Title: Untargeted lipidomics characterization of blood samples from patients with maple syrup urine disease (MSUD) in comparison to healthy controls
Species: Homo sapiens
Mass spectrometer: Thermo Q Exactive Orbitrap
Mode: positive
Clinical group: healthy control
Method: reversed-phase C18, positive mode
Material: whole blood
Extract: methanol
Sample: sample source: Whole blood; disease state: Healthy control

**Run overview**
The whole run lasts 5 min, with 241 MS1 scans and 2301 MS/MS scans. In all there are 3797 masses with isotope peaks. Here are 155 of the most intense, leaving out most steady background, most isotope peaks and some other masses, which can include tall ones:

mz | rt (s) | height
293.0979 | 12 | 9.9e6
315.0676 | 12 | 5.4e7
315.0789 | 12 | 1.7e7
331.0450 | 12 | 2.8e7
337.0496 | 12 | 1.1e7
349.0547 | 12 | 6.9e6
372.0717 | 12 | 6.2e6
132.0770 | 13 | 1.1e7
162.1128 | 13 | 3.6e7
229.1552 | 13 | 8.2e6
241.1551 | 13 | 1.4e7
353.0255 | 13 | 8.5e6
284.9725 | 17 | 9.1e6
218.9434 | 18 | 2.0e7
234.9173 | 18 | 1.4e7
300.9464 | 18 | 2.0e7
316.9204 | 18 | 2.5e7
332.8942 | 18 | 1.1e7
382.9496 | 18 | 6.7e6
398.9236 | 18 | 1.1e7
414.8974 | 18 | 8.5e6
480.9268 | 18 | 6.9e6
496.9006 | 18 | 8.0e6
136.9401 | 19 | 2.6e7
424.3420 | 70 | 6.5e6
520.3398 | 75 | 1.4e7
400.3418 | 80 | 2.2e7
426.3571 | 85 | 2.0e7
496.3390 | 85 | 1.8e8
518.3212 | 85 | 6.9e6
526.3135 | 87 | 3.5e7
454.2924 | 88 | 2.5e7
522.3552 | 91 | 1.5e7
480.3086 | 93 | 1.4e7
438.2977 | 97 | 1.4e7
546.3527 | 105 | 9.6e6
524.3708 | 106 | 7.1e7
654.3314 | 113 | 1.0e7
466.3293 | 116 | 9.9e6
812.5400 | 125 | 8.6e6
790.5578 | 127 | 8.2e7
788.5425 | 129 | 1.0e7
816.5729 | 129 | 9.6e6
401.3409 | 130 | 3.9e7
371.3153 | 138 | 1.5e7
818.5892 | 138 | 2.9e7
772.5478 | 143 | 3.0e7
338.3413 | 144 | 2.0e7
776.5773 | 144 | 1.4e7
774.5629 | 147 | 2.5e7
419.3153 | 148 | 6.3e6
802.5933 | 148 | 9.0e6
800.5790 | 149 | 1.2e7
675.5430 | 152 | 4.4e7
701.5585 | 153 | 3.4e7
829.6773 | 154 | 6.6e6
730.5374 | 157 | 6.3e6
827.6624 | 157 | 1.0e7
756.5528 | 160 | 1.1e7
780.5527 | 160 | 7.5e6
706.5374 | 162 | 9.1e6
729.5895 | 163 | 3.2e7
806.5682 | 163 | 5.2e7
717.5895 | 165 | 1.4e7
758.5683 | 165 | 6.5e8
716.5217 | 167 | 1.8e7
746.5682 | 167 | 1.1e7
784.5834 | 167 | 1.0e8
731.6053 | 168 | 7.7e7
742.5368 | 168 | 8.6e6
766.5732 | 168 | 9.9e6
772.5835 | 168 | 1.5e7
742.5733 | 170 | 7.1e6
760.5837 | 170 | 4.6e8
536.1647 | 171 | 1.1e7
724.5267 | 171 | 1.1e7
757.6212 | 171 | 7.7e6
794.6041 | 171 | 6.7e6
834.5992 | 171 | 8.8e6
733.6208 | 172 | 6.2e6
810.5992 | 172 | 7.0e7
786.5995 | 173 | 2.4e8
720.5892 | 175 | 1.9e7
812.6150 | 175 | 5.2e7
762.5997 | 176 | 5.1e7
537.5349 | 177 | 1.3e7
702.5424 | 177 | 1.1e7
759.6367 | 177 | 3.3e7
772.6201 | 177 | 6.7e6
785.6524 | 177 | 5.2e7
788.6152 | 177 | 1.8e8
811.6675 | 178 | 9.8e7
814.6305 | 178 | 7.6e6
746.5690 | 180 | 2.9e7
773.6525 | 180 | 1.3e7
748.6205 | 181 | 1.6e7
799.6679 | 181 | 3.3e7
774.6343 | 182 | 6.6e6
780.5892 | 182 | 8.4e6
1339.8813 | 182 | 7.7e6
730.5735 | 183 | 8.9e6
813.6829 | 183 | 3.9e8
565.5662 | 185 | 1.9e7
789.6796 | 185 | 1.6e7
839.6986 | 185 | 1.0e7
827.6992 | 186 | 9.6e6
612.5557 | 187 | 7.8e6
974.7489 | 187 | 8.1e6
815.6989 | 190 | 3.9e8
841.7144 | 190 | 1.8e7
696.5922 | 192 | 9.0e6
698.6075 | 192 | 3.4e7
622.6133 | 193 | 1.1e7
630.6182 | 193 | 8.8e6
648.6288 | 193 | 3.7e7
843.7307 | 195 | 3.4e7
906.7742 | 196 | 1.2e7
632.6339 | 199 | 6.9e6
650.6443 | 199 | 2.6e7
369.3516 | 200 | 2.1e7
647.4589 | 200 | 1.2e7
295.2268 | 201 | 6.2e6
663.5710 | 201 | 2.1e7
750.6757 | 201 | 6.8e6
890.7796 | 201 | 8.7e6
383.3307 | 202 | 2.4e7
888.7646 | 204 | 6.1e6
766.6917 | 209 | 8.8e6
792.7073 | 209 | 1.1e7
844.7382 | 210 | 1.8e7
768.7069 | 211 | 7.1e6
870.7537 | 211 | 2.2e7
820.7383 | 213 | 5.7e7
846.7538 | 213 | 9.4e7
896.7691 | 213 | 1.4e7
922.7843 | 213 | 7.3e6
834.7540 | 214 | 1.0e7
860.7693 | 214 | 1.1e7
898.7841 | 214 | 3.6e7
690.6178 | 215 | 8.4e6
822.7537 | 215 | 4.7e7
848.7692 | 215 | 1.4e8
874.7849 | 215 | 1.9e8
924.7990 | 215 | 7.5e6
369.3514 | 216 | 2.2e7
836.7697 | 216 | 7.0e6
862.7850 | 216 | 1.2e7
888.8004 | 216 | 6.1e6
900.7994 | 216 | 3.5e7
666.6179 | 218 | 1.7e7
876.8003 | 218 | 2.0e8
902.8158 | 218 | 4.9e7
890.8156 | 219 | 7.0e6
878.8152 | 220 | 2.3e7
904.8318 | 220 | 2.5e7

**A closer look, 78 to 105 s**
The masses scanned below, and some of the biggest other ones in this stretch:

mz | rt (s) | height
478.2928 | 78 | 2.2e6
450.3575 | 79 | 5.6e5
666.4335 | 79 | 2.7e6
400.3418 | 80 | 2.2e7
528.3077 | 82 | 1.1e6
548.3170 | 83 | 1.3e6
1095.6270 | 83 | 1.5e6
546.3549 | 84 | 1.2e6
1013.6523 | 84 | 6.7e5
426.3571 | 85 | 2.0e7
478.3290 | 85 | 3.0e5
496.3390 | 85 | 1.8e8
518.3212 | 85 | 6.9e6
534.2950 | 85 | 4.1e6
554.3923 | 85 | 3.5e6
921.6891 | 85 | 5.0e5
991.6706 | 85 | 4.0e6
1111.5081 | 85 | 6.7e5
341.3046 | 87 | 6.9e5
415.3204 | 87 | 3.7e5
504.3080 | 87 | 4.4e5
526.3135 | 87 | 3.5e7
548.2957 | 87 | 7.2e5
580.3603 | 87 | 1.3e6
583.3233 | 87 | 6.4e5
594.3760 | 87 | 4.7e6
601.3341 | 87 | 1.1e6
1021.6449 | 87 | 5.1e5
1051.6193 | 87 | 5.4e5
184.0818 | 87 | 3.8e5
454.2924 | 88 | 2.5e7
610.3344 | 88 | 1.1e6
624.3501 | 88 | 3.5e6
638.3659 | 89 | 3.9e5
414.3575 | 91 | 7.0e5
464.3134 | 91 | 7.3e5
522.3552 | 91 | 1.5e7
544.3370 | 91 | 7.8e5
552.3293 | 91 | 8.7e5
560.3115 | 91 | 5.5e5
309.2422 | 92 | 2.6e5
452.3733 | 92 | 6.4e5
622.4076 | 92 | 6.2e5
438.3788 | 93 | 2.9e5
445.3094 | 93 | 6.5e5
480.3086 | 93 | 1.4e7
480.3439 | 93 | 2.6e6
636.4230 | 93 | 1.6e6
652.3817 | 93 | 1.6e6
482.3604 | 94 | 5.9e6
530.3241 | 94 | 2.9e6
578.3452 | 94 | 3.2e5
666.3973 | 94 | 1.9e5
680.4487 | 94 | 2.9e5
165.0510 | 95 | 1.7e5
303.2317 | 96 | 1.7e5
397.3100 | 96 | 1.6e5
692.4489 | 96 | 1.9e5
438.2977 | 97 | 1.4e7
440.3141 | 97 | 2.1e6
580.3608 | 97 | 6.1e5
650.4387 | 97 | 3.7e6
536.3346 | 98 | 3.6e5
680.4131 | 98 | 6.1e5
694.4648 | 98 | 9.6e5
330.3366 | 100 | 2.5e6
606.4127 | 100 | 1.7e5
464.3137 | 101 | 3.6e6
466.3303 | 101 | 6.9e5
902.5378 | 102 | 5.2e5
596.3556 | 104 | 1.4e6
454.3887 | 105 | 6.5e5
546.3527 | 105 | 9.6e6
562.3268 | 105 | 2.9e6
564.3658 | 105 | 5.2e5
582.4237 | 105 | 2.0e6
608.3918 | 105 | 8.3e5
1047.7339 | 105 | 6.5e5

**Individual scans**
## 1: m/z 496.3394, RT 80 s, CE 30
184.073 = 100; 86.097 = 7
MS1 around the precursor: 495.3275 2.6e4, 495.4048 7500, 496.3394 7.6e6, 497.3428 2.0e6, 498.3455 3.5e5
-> Composition C24H51NO7P+; not identified further. Confidence 1.00.
Fragment ions: 86.097 C5H12N+; 184.073 C5H15NO4P+

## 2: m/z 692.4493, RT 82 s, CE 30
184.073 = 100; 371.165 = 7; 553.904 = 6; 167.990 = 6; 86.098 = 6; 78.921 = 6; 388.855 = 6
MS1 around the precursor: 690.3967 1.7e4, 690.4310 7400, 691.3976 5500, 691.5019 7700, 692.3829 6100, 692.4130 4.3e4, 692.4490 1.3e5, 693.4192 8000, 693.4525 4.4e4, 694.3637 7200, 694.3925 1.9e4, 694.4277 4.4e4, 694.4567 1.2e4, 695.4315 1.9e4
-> C35H67NO10P+; most likely C35H66NO10P as [M+H]+. No structure assigned. Confidence 0.72.
Fragment ions: 86.098 C5H12N+; 184.073 C5H15NO4P+

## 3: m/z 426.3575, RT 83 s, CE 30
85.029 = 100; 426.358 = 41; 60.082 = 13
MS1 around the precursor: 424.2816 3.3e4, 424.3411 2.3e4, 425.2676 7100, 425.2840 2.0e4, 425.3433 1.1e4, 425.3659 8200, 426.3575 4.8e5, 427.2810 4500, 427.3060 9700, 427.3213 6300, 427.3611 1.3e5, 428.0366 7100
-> Composition C25H48NO4+; not identified further. Confidence 1.00.
Fragment ions: 60.082 C3H10N+; 85.029 C4H5O2+; 426.358 C25H48NO4+ (precursor)

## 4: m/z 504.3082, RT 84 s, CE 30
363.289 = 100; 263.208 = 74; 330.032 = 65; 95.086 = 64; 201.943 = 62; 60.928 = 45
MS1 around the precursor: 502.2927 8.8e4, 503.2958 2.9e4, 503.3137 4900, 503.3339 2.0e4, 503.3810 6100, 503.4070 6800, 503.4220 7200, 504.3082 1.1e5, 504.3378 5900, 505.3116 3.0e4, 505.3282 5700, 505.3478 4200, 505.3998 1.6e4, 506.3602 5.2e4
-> [M+H]+ of LPE 20:3, C25H46NO7P (rule-based lipid annotation).
Fragment ions: 95.086 C7H11+

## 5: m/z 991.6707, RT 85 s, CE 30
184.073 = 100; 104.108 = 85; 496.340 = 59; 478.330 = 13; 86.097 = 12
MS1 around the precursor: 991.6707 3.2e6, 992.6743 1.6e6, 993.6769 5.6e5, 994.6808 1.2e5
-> Appears at about the same time as scan 1, and the two masses fit one molecule, C24H50NO7P, as [M+H]+ there and [2M+H]+ here. That would make the ion C48H101N2O14P2+.
Fragment ions: 86.097 C5H12N+; 104.108 C5H14NO+; 184.073 C5H15NO4P+; 478.330 C24H49NO6P+

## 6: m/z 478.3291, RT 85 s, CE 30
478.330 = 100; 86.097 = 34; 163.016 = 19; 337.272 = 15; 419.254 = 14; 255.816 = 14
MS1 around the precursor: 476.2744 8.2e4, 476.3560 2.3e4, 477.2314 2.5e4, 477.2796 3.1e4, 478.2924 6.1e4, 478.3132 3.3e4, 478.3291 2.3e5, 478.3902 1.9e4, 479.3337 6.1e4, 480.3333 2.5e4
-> Tentatively the lipid LPC 16:0 (C24H50NO7P, [M+H-H2O]+). Confidence 0.70.
Fragment ions: 86.097 C5H12N+; 163.016 C5H8O4P+; 478.330 C24H49NO6P+ (precursor)

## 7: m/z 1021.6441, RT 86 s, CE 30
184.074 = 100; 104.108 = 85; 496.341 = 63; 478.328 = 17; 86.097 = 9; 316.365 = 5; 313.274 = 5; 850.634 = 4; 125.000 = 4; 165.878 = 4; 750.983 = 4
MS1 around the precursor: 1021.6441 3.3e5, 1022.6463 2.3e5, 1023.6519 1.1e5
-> By mass alone: 104.108 C5H14NO+, 86.097 C5H12N+. Possible markers: 104.108 (choline). Formula: undetermined. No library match.

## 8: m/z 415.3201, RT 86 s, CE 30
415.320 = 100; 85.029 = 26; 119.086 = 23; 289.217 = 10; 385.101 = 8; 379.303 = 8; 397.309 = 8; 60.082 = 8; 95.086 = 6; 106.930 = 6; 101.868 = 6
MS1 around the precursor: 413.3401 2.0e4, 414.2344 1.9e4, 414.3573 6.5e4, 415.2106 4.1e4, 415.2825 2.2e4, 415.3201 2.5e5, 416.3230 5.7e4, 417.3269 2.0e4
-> By mass alone: 119.086 C9H11+, 95.086 C7H11+, 85.029 C4H5O2+, 60.082 C3H10N+. Possible markers: 85.029 (the acylcarnitine marker). Formula: undetermined. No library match.

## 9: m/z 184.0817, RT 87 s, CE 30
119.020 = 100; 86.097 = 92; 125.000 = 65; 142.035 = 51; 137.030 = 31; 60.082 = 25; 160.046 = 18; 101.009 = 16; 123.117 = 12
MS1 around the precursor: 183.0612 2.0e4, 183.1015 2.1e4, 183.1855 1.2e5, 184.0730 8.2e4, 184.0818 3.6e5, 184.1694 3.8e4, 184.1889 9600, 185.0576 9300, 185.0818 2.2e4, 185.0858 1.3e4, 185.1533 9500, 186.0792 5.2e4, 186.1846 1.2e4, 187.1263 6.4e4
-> Neutral losses: C3H6 to 142.035. By mass alone: 86.097 C5H12N+, 60.082 C3H10N+. Formula: undetermined. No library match.

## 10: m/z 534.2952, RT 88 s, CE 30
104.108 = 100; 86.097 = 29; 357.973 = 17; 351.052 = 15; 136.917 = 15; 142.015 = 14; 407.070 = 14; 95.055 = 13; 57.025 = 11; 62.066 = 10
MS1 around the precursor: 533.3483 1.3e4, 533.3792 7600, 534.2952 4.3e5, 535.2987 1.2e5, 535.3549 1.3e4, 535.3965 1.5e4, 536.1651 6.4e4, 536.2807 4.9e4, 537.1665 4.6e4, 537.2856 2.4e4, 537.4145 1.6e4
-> Elutes with scan 1, and the two masses fit one molecule, C24H50NO7P, as [M+H]+ there and [M+K]+ here. Likely the lipid LPC 16:0 (C24H50NO7P, [M+K]+). This ion alone may not settle the call. Confidence 0.84.
Fragment ions: 86.097 C5H12N+; 104.108 C5H14NO+; 142.015 C5H4NO4+

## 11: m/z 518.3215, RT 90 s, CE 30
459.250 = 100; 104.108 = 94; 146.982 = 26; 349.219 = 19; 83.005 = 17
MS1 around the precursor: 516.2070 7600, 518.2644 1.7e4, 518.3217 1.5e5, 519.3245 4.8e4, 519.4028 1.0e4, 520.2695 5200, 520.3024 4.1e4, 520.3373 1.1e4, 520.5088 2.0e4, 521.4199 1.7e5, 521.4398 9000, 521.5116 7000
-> Appears at about the same time as scan 10, and the two masses fit one molecule, C24H50NO7P, as [M+K]+ there and [M+Na]+ here. Tentatively the lipid LPC 16:0 (C24H50NO7P, [M+Na]+). Confidence 0.64.
Fragment ions: 104.108 C5H14NO+; 146.982 C2H5NaO4P+; 459.250 C21H41NaO7P+

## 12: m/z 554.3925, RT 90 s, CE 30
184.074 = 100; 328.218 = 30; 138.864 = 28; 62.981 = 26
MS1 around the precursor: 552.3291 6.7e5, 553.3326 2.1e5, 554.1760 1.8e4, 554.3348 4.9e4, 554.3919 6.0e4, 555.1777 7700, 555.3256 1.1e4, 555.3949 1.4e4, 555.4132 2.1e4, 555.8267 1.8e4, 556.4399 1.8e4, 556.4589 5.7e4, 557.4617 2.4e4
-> Best ion formula, uncertain: C26H57N3O7P+. This scan alone may not settle the call. Confidence 0.71. The spectrum may be mixed.

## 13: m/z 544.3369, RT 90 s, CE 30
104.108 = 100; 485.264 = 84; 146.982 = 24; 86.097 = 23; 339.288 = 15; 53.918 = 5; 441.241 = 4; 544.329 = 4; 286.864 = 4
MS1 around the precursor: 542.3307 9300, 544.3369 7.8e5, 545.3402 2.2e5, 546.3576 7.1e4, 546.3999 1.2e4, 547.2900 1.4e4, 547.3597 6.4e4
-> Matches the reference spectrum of LPC 18:1: C26H52NO7P, ion [M+Na]+. Double-bond position and branching are not determined.
Fragment ions: 86.097 C5H12N+; 104.108 C5H14NO+; 146.982 C2H5NaO4P+; 339.288 C19H40NaO3+; 441.241 C21H39NaO6P+

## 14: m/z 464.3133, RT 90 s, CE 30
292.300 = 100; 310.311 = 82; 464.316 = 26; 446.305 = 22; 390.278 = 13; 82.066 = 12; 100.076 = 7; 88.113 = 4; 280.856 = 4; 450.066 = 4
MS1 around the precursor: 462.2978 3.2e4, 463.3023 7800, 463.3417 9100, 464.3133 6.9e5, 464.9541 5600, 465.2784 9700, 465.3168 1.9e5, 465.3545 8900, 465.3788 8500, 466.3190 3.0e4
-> Composition C23H47NO6P+; not identified further.

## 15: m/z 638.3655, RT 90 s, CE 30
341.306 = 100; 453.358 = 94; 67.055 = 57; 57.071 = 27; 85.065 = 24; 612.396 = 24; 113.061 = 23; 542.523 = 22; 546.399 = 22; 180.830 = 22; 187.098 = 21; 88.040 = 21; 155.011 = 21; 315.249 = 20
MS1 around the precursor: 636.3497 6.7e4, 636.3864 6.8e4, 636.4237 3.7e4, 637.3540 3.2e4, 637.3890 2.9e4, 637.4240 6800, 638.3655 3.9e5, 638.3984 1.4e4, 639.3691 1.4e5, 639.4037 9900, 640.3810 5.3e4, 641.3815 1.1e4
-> By mass alone: 113.061 C6H9O2+, 88.040 C3H6NO2+, 85.065 C5H9O+, 67.055 C5H7+. Formula: undetermined. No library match.

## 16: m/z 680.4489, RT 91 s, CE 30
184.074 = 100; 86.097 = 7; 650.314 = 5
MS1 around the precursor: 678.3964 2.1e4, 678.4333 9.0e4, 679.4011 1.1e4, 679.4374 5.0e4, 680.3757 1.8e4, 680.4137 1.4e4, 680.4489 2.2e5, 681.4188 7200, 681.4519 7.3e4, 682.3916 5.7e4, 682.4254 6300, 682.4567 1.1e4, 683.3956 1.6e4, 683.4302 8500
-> Likely the lipid PC 26:1;O2 (C34H67NO10P, [M]+). Confidence 0.80.
Fragment ions: 86.097 C5H12N+; 184.074 C5H15NO4P+

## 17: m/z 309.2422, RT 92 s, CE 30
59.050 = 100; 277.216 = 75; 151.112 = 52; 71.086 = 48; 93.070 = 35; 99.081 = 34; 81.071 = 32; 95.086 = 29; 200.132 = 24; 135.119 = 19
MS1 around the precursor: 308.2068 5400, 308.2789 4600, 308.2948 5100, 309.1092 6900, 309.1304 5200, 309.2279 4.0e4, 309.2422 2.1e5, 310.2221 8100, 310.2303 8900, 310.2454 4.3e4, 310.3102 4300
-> Best ion formula, uncertain: C19H33O3+. Confidence 0.80.
Fragment ions: 59.050 C3H7O+; 71.086 C5H11+; 81.071 C6H9+; 93.070 C7H9+; 95.086 C7H11+; 99.081 C6H11O+; 151.112 C10H15O+

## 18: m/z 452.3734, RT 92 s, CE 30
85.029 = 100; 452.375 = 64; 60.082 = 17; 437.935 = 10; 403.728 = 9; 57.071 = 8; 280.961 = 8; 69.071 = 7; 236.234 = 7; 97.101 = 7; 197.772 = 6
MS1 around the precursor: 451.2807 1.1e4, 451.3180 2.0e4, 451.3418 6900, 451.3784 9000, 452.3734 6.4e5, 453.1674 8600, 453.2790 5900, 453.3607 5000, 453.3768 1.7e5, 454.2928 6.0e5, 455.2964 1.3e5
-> Composition C27H50NO4+; not identified further. Confidence 1.00.
Fragment ions: 57.071 C4H9+; 60.082 C3H10N+; 69.071 C5H9+; 85.029 C4H5O2+; 97.101 C7H13+; 452.375 C27H50NO4+ (precursor)

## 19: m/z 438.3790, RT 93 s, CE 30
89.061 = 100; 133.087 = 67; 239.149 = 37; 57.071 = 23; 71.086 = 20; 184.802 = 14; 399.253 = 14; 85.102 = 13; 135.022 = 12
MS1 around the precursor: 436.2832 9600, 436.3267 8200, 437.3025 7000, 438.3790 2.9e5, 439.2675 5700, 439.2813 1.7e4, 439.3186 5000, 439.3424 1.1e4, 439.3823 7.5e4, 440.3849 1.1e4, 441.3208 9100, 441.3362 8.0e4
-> C23H52NO6+; most likely C23H48O6 as [M+NH4]+. No structure assigned. Confidence 0.95. Likely class: Organooxygen compounds.
Fragment ions: 57.071 C4H9+; 71.086 C5H11+; 85.102 C6H13+; 239.149 C10H23O6+

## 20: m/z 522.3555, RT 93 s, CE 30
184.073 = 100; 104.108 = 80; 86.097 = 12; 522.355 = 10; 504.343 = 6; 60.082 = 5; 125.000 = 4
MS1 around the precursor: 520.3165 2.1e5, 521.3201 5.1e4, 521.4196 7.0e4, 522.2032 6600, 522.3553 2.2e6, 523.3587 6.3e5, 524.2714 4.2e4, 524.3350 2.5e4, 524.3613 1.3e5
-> Comes out with scan 13, and together they fit one molecule, C26H52NO7P, as [M+Na]+ there and [M+H]+ here. [M+H]+ of LPC 18:1, C26H52NO7P (rule-based lipid annotation).
Fragment ions: 60.082 C3H10N+; 86.097 C5H12N+; 104.108 C5H14NO+; 125.000 C2H6O4P+; 184.073 C5H15NO4P+; 522.355 C26H53NO7P+ (precursor)

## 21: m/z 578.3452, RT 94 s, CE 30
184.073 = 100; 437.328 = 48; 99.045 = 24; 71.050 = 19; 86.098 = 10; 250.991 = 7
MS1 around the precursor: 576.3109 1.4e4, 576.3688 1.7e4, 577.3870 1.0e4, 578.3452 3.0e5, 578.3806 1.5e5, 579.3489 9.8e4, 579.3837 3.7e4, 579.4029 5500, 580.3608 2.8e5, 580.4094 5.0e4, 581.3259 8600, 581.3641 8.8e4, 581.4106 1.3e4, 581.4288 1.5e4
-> Composition C28H53NO9P+; not identified further. Confidence 0.96.
Fragment ions: 71.050 C4H7O+; 86.098 C5H12N+; 99.045 C5H7O2+; 184.073 C5H15NO4P+; 437.328 C26H45O5+

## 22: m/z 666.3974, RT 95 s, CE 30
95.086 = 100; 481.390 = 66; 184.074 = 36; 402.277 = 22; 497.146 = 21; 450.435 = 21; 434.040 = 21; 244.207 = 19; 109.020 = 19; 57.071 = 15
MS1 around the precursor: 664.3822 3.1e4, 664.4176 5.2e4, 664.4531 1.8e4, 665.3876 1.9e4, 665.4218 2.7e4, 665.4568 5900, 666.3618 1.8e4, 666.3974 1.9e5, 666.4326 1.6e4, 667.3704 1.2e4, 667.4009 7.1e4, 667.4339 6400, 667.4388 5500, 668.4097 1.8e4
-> Candidate ion formulas, none certain: C32H61NO11P+, score 0.78. Top candidate: [M+H]+ of C32H60NO11P. Assuming C32H61NO11P+: assigned ions: 481.390 C29H53O5+, 450.435 C29H56NO2+, 244.207 C17H26N+, 184.074 C5H15NO4P+, 95.086 C7H11+, 57.071 C4H9+. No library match.

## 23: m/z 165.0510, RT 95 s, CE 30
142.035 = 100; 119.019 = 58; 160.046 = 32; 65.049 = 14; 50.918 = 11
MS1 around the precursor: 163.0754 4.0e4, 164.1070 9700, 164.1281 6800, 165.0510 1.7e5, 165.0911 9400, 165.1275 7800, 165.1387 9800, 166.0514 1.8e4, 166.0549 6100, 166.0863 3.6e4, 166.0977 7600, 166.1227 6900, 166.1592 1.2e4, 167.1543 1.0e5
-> Likely magnesium adduct ion: MgC6H9N2O2+. Confidence 0.76.

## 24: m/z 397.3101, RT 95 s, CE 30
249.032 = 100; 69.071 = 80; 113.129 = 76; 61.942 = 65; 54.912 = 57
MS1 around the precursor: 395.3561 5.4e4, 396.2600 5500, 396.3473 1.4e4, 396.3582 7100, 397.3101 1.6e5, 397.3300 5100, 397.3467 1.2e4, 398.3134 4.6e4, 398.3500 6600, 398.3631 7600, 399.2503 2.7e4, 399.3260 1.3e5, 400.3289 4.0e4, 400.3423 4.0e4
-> Best ion formula, uncertain: C27H41O2+. This ion alone may not settle the call. Much of the strong signal is not assigned to this ion.

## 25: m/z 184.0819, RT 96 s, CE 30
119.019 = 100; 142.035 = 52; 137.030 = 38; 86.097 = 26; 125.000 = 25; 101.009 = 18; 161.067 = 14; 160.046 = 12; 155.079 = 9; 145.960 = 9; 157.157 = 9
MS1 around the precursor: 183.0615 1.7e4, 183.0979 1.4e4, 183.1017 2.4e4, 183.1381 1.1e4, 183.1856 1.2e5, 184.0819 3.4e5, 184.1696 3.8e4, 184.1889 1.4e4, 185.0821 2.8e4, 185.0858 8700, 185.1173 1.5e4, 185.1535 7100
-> Neutral losses: C3H6 to 142.035. Formula: undetermined. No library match.

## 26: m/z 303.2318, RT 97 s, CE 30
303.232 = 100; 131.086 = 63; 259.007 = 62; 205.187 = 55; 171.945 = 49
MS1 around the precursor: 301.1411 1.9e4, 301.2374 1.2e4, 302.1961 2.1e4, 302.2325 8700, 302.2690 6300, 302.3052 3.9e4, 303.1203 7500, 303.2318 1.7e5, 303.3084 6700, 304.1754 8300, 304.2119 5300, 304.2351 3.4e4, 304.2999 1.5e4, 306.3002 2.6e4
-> Composition C20H31O2+; not identified further. Much of the strong signal is not assigned to this ion.

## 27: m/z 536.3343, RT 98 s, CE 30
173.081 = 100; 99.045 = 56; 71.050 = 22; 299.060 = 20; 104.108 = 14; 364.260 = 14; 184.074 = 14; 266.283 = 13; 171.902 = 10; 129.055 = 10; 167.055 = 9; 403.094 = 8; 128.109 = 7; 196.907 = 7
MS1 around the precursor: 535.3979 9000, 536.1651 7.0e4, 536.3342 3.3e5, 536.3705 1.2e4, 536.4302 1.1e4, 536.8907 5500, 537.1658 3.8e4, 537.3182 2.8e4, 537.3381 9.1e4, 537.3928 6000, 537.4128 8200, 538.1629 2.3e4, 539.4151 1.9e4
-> Composition C26H51NO8P+; not identified further. Confidence 0.98.
Fragment ions: 71.050 C4H7O+; 99.045 C5H7O2+; 104.108 C5H14NO+; 128.109 C7H14NO+; 129.055 C6H9O3+; 173.081 C8H13O4+; 184.074 C5H15NO4P+

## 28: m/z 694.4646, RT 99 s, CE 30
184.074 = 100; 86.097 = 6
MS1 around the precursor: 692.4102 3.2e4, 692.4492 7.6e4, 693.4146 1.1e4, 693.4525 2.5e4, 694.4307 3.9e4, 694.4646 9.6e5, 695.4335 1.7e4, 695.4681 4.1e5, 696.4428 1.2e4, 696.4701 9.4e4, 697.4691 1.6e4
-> Lipid PC 27:1;O2 (C35H69NO10P, [M]+); chains and positions are not fixed. Confidence 0.92.
Fragment ions: 86.097 C5H12N+; 184.074 C5H15NO4P+

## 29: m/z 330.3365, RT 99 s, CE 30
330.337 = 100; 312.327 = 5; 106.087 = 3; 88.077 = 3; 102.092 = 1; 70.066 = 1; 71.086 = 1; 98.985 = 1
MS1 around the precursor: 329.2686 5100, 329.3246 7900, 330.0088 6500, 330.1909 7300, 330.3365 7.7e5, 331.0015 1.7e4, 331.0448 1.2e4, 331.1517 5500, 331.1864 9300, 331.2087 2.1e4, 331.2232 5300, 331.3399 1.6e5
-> Composition C20H44NO2+; not identified further. Confidence 1.00.
Fragment ions: 71.086 C5H11+; 312.327 C20H42NO+; 330.337 C20H44NO2+ (precursor)

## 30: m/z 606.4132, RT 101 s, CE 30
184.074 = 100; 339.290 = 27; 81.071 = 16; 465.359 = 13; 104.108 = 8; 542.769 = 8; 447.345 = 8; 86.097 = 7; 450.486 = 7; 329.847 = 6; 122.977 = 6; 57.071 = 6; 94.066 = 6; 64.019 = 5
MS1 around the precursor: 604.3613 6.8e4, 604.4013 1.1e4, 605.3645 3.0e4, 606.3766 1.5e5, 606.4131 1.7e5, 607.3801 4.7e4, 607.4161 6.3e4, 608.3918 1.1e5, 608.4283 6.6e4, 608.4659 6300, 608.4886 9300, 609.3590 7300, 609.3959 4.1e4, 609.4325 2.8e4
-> By mass alone: 104.108 C5H14NO+, 86.097 C5H12N+, 81.071 C6H9+, 57.071 C4H9+. Formula: undetermined. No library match.

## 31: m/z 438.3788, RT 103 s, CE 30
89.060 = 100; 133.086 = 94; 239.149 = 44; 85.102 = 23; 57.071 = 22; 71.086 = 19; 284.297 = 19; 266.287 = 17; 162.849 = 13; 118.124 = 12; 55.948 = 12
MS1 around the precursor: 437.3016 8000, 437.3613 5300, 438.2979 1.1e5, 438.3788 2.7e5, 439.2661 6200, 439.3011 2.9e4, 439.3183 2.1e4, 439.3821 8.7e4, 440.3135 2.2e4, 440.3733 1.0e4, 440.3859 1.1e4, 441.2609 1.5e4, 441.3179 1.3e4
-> C23H52NO6+; most likely C23H48O6 as [M+NH4]+. No structure assigned. Confidence 0.85.
Fragment ions: 57.071 C4H9+; 71.086 C5H11+; 85.102 C6H13+; 239.149 C10H23O6+
Structure candidates for C23H48O6 [M+NH4]+, most likely first: 2-[2-[2-[2-(2-tridecoxyethoxy)ethoxy]ethoxy]ethoxy]ethanol, CCCCCCCCCCCCCOCCOCCOCCOCCOCCO: 0.13; CCCCCCCCCCCC(C)OCCOCCOCCOCCOCCO (in silico): 0.08; CCCCCCCC(CCCCC)OCCOCCOCCOCCOCCO: 0.03; none of these: 0.76

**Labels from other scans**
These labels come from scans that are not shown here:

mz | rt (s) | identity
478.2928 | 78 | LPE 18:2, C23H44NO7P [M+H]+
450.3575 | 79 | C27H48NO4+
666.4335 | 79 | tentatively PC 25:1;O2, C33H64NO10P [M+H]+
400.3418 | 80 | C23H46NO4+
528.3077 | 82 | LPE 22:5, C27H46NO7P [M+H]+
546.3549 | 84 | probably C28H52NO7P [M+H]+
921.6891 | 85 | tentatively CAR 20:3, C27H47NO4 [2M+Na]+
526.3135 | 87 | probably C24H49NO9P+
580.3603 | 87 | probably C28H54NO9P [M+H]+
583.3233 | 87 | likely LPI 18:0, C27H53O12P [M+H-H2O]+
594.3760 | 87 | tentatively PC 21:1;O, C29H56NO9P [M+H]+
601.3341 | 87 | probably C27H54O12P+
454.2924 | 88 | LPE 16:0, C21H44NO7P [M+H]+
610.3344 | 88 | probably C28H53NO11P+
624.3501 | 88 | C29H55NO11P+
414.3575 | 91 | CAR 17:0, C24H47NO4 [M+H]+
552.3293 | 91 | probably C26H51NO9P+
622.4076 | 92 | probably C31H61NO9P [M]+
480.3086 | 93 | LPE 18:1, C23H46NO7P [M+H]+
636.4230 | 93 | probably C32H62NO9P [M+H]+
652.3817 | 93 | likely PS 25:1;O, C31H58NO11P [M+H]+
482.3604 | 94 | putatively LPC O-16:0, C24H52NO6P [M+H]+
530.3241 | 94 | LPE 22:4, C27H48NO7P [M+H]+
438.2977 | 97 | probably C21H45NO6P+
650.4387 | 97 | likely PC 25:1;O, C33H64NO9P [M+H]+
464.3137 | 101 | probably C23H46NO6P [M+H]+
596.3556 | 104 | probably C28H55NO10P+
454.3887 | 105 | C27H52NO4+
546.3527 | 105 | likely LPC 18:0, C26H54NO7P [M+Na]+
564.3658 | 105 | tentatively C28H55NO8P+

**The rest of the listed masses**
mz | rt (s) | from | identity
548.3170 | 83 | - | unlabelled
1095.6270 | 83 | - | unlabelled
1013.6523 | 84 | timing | probably [2M+Na]+ of the molecule that gives 534.2950 (likely LPC 16:0)
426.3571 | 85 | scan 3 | C25H48NO4+
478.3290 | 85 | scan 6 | tentatively LPC 16:0, C24H50NO7P [M+H-H2O]+
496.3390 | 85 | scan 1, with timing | probably [M+H]+ of the molecule that gives 534.2950 (likely LPC 16:0)
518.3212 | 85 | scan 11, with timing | probably [M+Na]+ of the molecule that gives 534.2950 (likely LPC 16:0)
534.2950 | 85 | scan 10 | likely LPC 16:0, C24H50NO7P [M+K]+
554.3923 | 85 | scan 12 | tentatively C26H57N3O7P+ (the spectrum may be mixed)
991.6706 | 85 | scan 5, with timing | probably [2M+H]+ of the molecule that gives 534.2950 (likely LPC 16:0)
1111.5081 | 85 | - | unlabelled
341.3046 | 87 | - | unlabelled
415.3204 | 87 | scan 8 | unlabelled
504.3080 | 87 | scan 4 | LPE 20:3, C25H46NO7P [M+H]+
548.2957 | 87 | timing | probably [M+Na]+ of the molecule that gives 526.3135 (C24H48NO9P)
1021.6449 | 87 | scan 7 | unlabelled
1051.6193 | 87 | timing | probably [2M+H]+ of the molecule that gives 526.3135 (C24H48NO9P)
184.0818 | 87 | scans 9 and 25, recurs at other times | unlabelled (perhaps background, or a peak's tail)
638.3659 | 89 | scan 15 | unlabelled
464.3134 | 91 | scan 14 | probably C23H47NO6P+
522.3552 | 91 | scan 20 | LPC 18:1, C26H52NO7P [M+H]+
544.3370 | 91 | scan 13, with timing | probably [M+Na]+ of the molecule that gives 522.3552 (LPC 18:1)
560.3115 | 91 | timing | probably [M+K]+ of the molecule that gives 522.3552 (LPC 18:1)
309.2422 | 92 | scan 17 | tentatively C19H33O3+
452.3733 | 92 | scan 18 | C27H50NO4+
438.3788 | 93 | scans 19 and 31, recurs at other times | probably C23H48O6 [M+NH4]+ (perhaps background, or a peak's tail)
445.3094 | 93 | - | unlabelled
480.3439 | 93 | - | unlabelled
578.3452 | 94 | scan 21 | C28H53NO9P+
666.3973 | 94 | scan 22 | unlabelled
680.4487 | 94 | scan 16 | likely PC 26:1;O2, C34H67NO10P [M]+
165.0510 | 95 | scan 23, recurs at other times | probably a magnesium adduct ion (perhaps background, or a peak's tail)
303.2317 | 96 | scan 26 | probably C20H31O2+ (the spectrum may be mixed)
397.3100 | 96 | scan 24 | tentatively C27H41O2+ (the spectrum may be mixed)
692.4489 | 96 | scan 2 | probably C35H66NO10P [M+H]+
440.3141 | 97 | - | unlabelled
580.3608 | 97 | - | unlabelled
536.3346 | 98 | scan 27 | C26H51NO8P+
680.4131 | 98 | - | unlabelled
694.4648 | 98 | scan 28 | PC 27:1;O2, C35H69NO10P [M]+
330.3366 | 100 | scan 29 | C20H44NO2+
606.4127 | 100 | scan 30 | unlabelled
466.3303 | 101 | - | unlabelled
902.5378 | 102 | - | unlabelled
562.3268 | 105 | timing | probably [M+K]+ of the molecule that gives 546.3527 (likely LPC 18:0)
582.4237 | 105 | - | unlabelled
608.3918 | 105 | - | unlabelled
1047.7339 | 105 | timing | probably [2M+H]+ of the molecule that gives 546.3527 (likely LPC 18:0)

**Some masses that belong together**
- At 85 s, 5 masses probably come from one molecule, likely LPC 16:0 (C24H50NO7P): 534.2950 [M+K]+, 496.3390 [M+H]+, 518.3212 [M+Na]+, 991.6706 [2M+H]+ and 1013.6523 [2M+Na]+.
- At 87 s, 3 masses probably come from one molecule, C24H48NO9P: 526.3135 [M+H]+, 548.2957 [M+Na]+ and 1051.6193 [2M+H]+.
- At 91 s, 3 masses probably come from one molecule, LPC 18:1 (C26H52NO7P): 522.3552 [M+H]+, 544.3370 [M+Na]+ and 560.3115 [M+K]+.
- At 105 s, 3 masses probably come from one molecule, likely LPC 18:0 (C26H54NO7P): 546.3527 [M+Na]+, 562.3268 [M+K]+ and 1047.7339 [2M+H]+.